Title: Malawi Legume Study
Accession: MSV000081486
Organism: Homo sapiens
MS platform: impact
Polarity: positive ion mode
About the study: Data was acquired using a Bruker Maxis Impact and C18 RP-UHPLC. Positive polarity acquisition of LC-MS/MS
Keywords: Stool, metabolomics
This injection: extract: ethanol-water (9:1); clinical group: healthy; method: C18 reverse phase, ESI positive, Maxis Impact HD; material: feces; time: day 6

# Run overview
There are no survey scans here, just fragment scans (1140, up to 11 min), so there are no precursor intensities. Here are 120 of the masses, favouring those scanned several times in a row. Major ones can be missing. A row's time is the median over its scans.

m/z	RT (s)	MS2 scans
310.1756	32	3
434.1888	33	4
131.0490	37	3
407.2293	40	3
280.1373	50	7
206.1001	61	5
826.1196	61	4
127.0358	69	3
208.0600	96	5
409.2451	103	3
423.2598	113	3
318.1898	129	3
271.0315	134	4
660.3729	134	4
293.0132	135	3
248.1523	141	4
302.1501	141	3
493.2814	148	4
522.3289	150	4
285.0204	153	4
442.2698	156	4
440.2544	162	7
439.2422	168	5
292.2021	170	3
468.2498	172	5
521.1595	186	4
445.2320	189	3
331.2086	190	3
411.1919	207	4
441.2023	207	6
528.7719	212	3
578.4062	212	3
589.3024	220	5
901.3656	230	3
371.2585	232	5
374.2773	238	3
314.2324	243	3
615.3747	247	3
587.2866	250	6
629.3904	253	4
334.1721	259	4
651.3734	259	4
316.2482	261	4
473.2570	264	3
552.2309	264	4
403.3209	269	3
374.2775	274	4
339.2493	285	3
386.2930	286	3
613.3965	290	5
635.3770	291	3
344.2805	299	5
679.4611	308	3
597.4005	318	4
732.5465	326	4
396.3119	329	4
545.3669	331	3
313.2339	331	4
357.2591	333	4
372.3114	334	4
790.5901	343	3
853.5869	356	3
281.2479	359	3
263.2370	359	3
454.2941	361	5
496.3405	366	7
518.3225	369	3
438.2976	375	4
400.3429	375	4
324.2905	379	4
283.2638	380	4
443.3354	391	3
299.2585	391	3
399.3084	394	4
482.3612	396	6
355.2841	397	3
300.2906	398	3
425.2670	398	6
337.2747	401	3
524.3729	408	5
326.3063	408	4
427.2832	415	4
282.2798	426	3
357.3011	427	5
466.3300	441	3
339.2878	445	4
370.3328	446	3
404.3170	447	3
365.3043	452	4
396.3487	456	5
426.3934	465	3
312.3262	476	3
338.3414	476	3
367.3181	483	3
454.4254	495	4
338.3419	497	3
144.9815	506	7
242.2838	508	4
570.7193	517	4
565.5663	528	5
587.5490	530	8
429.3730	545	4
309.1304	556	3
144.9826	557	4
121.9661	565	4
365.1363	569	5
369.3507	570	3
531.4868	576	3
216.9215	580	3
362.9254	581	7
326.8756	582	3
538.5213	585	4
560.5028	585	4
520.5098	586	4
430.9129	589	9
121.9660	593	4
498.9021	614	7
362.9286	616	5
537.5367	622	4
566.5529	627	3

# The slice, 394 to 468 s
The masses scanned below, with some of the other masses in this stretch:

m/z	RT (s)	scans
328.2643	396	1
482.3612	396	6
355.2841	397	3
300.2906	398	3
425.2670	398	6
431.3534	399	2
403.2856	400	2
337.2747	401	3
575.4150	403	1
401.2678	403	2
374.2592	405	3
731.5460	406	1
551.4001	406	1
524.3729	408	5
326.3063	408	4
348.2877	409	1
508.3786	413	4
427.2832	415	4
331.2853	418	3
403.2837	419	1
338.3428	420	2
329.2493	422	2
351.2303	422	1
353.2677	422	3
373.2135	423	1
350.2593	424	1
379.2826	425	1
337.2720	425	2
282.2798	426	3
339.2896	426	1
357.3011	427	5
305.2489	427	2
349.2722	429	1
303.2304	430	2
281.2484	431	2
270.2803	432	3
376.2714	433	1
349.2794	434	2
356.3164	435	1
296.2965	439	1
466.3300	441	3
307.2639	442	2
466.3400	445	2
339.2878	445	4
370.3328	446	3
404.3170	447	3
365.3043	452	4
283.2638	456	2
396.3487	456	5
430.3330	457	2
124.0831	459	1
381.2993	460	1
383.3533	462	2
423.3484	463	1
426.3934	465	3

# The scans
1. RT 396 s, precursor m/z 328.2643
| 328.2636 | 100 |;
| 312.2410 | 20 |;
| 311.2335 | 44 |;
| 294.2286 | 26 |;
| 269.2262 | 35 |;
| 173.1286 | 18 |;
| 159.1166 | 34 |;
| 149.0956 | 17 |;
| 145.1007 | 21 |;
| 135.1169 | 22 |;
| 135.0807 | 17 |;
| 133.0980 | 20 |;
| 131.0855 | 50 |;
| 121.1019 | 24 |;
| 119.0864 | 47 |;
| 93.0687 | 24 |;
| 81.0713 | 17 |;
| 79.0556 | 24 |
Ion formula probably C22H34NO+.

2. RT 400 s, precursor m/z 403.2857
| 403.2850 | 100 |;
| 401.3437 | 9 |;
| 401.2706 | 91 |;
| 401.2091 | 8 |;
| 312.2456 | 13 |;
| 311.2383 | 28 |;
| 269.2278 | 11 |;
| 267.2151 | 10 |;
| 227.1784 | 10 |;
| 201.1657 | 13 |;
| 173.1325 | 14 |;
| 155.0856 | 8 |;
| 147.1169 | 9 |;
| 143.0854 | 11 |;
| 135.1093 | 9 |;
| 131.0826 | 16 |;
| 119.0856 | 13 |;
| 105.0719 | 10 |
Ion formula probably C25H39O4+.

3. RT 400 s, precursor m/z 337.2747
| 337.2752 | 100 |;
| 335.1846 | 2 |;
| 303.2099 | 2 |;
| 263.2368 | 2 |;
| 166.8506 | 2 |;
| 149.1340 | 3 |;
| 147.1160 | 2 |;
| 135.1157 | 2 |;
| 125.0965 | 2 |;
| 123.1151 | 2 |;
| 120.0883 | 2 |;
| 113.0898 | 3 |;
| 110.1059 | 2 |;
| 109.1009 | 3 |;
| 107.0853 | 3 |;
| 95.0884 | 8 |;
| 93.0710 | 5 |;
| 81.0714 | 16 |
Ion formula C21H37O3+; adduct and structure open.

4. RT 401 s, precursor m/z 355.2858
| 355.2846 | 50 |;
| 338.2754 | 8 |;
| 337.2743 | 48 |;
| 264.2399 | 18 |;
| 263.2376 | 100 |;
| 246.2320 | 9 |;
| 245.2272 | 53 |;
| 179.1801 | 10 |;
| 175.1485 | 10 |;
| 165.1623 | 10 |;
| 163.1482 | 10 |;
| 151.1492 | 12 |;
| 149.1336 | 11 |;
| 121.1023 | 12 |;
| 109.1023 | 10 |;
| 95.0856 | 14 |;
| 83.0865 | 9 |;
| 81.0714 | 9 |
Lipid MG 18:2 (C21H38O4, [M+H]+), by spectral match. Belongs to monoacylglycerol.
Peaks:
- 83.0865 C6H11+
- 95.0856 C7H11+
- 109.1023 C8H13+
- 121.1023 C9H13+
- 149.1336 C11H17+
- 151.1492 C11H19+
- 163.1482 C12H19+
- 175.1485 C13H19+
- 179.1801 C13H23+
- 245.2272 C18H29+
- 263.2376 C18H31O+ (loss of C3H8O3)
- 337.2743 C21H37O3+ (loss of H2O)
- 355.2846 C21H39O4+ precursor

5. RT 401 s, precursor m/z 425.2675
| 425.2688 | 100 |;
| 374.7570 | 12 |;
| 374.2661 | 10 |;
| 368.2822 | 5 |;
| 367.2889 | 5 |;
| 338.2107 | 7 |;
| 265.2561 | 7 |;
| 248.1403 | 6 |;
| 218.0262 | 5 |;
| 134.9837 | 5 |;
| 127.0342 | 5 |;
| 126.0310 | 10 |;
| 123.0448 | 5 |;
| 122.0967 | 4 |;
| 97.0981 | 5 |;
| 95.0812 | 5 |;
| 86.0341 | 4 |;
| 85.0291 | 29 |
Ion formula probably C27H37O4+. A better scan would help confirm this.

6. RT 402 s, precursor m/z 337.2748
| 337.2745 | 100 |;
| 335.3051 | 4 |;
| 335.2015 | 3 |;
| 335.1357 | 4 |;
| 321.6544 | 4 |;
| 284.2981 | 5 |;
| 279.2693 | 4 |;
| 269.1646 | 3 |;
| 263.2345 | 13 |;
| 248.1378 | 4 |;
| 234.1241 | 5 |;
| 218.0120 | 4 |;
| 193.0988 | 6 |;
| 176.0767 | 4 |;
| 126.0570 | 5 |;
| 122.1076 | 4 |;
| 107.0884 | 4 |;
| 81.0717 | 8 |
Comes out with scan 4, and the two masses fit one molecule, C21H38O4, as [M+H]+ there and [M+H-H2O]+ here. That would make the ion C21H37O3+.

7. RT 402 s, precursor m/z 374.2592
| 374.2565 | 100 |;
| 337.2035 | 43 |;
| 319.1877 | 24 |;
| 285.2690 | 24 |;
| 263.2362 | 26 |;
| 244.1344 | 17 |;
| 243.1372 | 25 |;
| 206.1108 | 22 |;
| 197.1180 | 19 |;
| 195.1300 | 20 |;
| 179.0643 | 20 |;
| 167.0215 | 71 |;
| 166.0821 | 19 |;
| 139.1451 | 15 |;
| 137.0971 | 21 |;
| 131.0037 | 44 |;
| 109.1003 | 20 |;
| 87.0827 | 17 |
Fragments with one fitting formula: 137.0971 C9H13O+.

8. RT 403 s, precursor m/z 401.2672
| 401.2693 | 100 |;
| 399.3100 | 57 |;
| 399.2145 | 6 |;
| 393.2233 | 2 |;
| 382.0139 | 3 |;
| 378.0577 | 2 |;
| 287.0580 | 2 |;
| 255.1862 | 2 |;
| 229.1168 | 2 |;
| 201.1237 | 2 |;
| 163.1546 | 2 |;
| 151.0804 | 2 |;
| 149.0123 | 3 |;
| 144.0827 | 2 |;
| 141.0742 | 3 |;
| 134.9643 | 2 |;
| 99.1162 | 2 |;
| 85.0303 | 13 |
Ion formula C23H38NaO4+; adduct and structure open. Another ion of the same compound would help confirm this.

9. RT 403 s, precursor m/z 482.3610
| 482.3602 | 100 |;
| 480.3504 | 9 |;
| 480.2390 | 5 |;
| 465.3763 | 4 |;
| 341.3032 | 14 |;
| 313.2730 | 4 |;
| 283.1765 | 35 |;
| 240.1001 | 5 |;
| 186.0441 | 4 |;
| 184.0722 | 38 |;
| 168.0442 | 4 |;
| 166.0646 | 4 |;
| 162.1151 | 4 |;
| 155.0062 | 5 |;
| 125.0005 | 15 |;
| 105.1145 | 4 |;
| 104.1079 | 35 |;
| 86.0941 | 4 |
Ion formula C24H53NO6P+; adduct and structure open. A better scan would help confirm this.

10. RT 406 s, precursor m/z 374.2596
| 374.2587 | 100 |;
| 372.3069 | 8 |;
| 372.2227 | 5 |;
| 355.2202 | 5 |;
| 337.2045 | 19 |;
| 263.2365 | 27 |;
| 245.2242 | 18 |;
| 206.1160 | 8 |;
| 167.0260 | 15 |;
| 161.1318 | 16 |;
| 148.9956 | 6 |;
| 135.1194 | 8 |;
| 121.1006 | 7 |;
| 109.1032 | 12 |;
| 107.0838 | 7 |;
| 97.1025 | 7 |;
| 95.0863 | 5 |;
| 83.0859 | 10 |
Fragments with one fitting formula: 95.0863 C7H11+, 83.0859 C6H11+.

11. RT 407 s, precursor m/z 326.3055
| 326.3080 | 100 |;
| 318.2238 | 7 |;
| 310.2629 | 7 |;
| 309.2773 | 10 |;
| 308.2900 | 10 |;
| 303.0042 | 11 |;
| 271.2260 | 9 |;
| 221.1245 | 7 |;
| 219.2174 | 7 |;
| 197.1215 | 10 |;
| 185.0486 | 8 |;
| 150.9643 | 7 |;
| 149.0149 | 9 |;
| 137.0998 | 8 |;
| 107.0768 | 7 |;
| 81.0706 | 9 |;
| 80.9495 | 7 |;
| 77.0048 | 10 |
Ion formula C20H40NO2+; adduct and structure open.

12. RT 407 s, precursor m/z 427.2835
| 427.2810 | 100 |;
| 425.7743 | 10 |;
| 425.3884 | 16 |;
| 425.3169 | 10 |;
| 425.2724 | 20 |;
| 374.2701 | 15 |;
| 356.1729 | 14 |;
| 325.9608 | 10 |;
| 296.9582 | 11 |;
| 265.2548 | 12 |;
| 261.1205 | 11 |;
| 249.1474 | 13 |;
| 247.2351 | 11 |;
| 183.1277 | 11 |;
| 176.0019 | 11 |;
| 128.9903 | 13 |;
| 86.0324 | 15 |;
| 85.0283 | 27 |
Ion formula probably C25H40NaO4+. A better scan would help confirm this.

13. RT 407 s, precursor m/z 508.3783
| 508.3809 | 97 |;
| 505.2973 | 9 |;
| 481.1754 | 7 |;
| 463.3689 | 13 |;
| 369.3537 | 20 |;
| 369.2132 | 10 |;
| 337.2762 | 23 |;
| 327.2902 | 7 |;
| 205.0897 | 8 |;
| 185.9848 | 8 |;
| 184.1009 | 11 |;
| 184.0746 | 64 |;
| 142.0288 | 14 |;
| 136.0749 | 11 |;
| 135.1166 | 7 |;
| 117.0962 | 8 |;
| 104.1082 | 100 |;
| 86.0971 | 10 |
Ion formula probably C26H55NO6P+. (p = 0.83). Class: Glycerophospholipids.
Peaks:
- 86.0971 C5H12N+
- 104.1082 C5H14NO+
- 135.1166 C10H15+
- 184.0746 C5H15NO4P+
- 327.2902 C20H39O3+
- 508.3809 C26H55NO6P+ precursor

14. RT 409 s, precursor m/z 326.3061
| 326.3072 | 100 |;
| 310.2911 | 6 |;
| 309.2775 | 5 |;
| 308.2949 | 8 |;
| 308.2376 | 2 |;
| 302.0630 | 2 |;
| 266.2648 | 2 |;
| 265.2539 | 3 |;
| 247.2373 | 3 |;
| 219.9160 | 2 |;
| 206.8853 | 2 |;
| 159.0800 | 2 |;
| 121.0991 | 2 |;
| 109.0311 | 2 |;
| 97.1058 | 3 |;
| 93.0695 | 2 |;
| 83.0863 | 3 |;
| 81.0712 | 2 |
Tentatively the lipid NAE 18:1 (C20H39NO2, [M+H]+).

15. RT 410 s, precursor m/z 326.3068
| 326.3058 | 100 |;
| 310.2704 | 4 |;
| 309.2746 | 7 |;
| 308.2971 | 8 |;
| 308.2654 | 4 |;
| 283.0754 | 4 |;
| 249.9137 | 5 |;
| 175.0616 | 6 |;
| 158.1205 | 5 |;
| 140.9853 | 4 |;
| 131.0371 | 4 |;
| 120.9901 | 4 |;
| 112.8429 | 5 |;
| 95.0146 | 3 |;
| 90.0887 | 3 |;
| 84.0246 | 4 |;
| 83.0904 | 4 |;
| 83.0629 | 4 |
Ion formula C20H40NO2+; adduct and structure open. A better scan would help confirm this.

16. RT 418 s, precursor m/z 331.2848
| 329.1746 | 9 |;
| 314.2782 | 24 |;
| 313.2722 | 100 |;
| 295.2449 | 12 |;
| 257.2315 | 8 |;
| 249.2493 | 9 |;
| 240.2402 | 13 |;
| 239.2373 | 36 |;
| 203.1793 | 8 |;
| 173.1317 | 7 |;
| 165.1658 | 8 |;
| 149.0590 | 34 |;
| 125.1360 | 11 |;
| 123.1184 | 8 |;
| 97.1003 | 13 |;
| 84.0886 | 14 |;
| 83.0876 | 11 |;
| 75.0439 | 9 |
Ion C19H39O4+, likely [M+H]+ of C19H38O4; structure open.

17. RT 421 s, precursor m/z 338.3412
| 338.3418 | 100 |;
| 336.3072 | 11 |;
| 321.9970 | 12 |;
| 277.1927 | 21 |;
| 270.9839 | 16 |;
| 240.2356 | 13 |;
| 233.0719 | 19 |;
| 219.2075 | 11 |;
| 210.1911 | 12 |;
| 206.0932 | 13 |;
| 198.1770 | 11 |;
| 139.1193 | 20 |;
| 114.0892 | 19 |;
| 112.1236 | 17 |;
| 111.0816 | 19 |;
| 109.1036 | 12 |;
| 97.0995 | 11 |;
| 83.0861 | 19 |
Ion formula probably C22H44NO+. A better scan would help confirm this.

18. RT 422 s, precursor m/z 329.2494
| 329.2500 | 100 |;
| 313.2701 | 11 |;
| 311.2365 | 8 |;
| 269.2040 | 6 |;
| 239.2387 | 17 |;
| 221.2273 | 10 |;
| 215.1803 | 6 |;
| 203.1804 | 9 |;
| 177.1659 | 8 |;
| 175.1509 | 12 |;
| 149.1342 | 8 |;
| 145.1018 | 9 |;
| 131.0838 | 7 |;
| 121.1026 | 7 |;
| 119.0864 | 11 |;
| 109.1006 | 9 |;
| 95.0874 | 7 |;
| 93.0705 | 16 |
Ion formula C22H33O2+; adduct and structure open. A better scan would help confirm this.

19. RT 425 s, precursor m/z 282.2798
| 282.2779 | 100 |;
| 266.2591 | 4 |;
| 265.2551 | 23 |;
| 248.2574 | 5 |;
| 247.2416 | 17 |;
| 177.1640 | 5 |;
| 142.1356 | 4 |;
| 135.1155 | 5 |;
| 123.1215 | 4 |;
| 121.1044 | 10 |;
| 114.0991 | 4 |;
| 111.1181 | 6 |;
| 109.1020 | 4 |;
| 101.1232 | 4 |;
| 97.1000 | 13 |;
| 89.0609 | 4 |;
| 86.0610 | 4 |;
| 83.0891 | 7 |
Losses from the precursor: NH3 to 265.2551. Fragments with one fitting formula: 109.1020 C8H13+, 86.0610 C4H8NO+.

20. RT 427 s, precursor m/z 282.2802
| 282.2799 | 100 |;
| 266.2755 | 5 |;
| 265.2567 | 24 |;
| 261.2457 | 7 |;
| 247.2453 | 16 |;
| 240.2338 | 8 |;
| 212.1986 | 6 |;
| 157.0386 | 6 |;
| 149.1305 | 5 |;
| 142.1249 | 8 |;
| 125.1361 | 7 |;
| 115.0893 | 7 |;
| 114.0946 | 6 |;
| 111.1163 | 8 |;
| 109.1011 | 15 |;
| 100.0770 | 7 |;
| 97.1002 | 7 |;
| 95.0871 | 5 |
Ion formula C18H36NO+; adduct and structure open.

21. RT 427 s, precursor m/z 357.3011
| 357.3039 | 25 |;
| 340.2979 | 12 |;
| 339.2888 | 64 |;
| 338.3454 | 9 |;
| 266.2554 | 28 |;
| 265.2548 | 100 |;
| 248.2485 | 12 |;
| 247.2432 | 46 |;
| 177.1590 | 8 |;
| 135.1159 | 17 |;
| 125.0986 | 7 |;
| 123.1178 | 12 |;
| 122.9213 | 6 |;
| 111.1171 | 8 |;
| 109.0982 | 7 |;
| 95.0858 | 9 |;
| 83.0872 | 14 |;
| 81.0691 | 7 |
Ion C21H41O4+, likely [M+H]+ of C21H40O4; structure open. (p = 0.84). Class: Glycerolipids. A better scan would help confirm this.
Peaks:
- 95.0858 C7H11+
- 111.1171 C8H15+
- 123.1178 C9H15+
- 247.2432 C18H31+
- 265.2548 C18H33O+ (loss of C3H8O3)
- 357.3039 C21H41O4+ precursor

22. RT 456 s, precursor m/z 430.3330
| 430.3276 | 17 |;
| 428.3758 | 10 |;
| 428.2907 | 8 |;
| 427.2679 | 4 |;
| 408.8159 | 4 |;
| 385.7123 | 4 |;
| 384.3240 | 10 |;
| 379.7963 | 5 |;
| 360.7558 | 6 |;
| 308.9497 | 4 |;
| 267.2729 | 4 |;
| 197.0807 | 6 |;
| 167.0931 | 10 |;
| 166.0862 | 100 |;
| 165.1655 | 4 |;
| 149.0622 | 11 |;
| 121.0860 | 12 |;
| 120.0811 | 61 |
Ion formula C27H44NO3+; adduct and structure open. A better scan would help confirm this. (p = 0.96).
Peaks:
- 120.0811 C8H10N+
- 166.0862 C9H12NO2+

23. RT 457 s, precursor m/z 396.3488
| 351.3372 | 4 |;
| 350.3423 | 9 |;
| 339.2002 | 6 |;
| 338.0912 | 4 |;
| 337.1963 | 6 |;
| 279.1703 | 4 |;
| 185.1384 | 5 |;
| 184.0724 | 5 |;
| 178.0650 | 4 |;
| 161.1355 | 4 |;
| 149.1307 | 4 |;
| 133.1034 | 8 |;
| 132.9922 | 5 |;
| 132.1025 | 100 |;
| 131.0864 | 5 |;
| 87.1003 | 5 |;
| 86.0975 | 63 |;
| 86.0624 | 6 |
Likely the lipid FA 18:1 amide of leucine (C24H45NO3, [M+H]+). (p = 0.85).
Peaks:
- 86.0975 C5H12N+
- 131.0864 C10H11+
- 132.1025 C6H14NO2+
- 350.3423 C23H44NO+ (loss of CH2O2)

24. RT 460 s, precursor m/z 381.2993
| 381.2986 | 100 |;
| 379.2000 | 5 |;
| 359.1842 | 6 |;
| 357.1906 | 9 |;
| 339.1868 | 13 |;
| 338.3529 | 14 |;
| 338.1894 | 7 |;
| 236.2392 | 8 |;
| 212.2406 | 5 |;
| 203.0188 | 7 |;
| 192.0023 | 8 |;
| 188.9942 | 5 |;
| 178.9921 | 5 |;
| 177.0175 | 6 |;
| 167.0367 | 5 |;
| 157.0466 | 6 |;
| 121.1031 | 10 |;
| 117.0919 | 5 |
Fragments with one fitting formula: 117.0919 C6H13O2+.

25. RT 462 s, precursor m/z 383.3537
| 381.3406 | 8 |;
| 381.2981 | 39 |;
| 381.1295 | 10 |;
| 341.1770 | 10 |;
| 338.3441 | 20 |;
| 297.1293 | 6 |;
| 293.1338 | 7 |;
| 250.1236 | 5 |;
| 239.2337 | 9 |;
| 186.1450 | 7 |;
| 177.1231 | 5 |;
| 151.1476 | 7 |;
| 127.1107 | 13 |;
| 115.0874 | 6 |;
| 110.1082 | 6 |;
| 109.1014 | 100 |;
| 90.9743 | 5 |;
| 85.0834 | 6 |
Ion formula C24H47O3+; adduct and structure open. A better scan would help confirm this. (p = 0.94).
Peaks:
- 109.1014 C8H13+

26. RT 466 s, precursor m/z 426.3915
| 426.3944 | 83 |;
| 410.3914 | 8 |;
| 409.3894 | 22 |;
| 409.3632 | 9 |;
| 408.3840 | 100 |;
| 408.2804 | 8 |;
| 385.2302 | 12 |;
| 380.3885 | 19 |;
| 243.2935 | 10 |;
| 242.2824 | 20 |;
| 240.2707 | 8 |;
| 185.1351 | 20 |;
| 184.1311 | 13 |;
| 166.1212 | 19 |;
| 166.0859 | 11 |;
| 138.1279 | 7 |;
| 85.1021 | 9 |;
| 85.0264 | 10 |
Fragments with one fitting formula: 138.1279 C9H16N+, 85.1021 C6H13+.

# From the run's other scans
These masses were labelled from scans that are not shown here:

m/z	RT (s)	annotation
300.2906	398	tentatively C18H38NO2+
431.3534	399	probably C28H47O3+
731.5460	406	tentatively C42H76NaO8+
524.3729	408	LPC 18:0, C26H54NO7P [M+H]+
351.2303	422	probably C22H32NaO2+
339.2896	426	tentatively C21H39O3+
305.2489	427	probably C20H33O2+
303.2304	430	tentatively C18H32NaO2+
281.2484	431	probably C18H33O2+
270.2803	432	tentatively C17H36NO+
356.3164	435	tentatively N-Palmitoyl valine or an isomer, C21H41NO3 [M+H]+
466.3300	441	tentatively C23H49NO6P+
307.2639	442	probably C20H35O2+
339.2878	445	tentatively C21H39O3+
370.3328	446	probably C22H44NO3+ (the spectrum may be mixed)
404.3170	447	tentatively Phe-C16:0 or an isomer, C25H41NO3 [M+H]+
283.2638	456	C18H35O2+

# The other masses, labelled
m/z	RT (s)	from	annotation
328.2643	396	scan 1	tentatively C22H34NO+
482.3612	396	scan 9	probably C24H53NO6P+
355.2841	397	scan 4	putatively MG 18:2, C21H38O4 [M+H]+
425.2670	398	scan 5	tentatively C27H37O4+
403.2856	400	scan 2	tentatively C25H39O4+
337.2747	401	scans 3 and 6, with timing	probably [M+H-H2O]+ of the molecule that gives 355.2841 (putatively MG 18:2)
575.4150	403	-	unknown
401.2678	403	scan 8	probably C23H38NaO4+
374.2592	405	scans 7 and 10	unknown
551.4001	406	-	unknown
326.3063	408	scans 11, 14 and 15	tentatively NAE 18:1, C20H39NO2 [M+H]+
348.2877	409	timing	probably [M+Na]+ of the molecule that gives 326.3063 (tentatively NAE 18:1)
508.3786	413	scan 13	tentatively C26H55NO6P+
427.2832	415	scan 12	tentatively C25H40NaO4+
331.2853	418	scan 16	probably C19H38O4 [M+H]+
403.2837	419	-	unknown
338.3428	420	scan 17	tentatively C22H44NO+
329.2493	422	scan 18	probably C22H33O2+
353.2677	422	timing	probably [M+Na]+ of the molecule that gives 331.2853 (C19H38O4)
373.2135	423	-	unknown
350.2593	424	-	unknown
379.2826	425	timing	probably [M+Na]+ of the molecule that gives 357.3011 (C21H40O4)
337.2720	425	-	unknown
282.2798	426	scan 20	probably C18H36NO+
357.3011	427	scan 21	probably C21H40O4 [M+H]+
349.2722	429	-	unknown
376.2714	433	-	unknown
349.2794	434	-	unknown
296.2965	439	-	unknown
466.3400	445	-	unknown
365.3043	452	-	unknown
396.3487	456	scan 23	likely FA 18:1 amide of leucine, C24H45NO3 [M+H]+
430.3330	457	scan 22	probably C27H44NO3+
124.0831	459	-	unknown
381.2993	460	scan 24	unknown
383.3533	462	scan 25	probably C24H47O3+
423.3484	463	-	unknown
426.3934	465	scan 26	unknown

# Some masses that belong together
- At 397 s, 2 masses probably come from one molecule, putatively MG 18:2 (C21H38O4): 355.2841 [M+H]+ and 337.2747 [M+H-H2O]+.
- At 408 s, 2 masses probably come from one molecule, tentatively NAE 18:1 (C20H39NO2): 326.3063 [M+H]+ and 348.2877 [M+Na]+.
- At 418 s, 2 masses probably come from one molecule, C19H38O4: 331.2853 [M+H]+ and 353.2677 [M+Na]+.
- At 427 s, 2 masses probably come from one molecule, C21H40O4: 357.3011 [M+H]+ and 379.2826 [M+Na]+.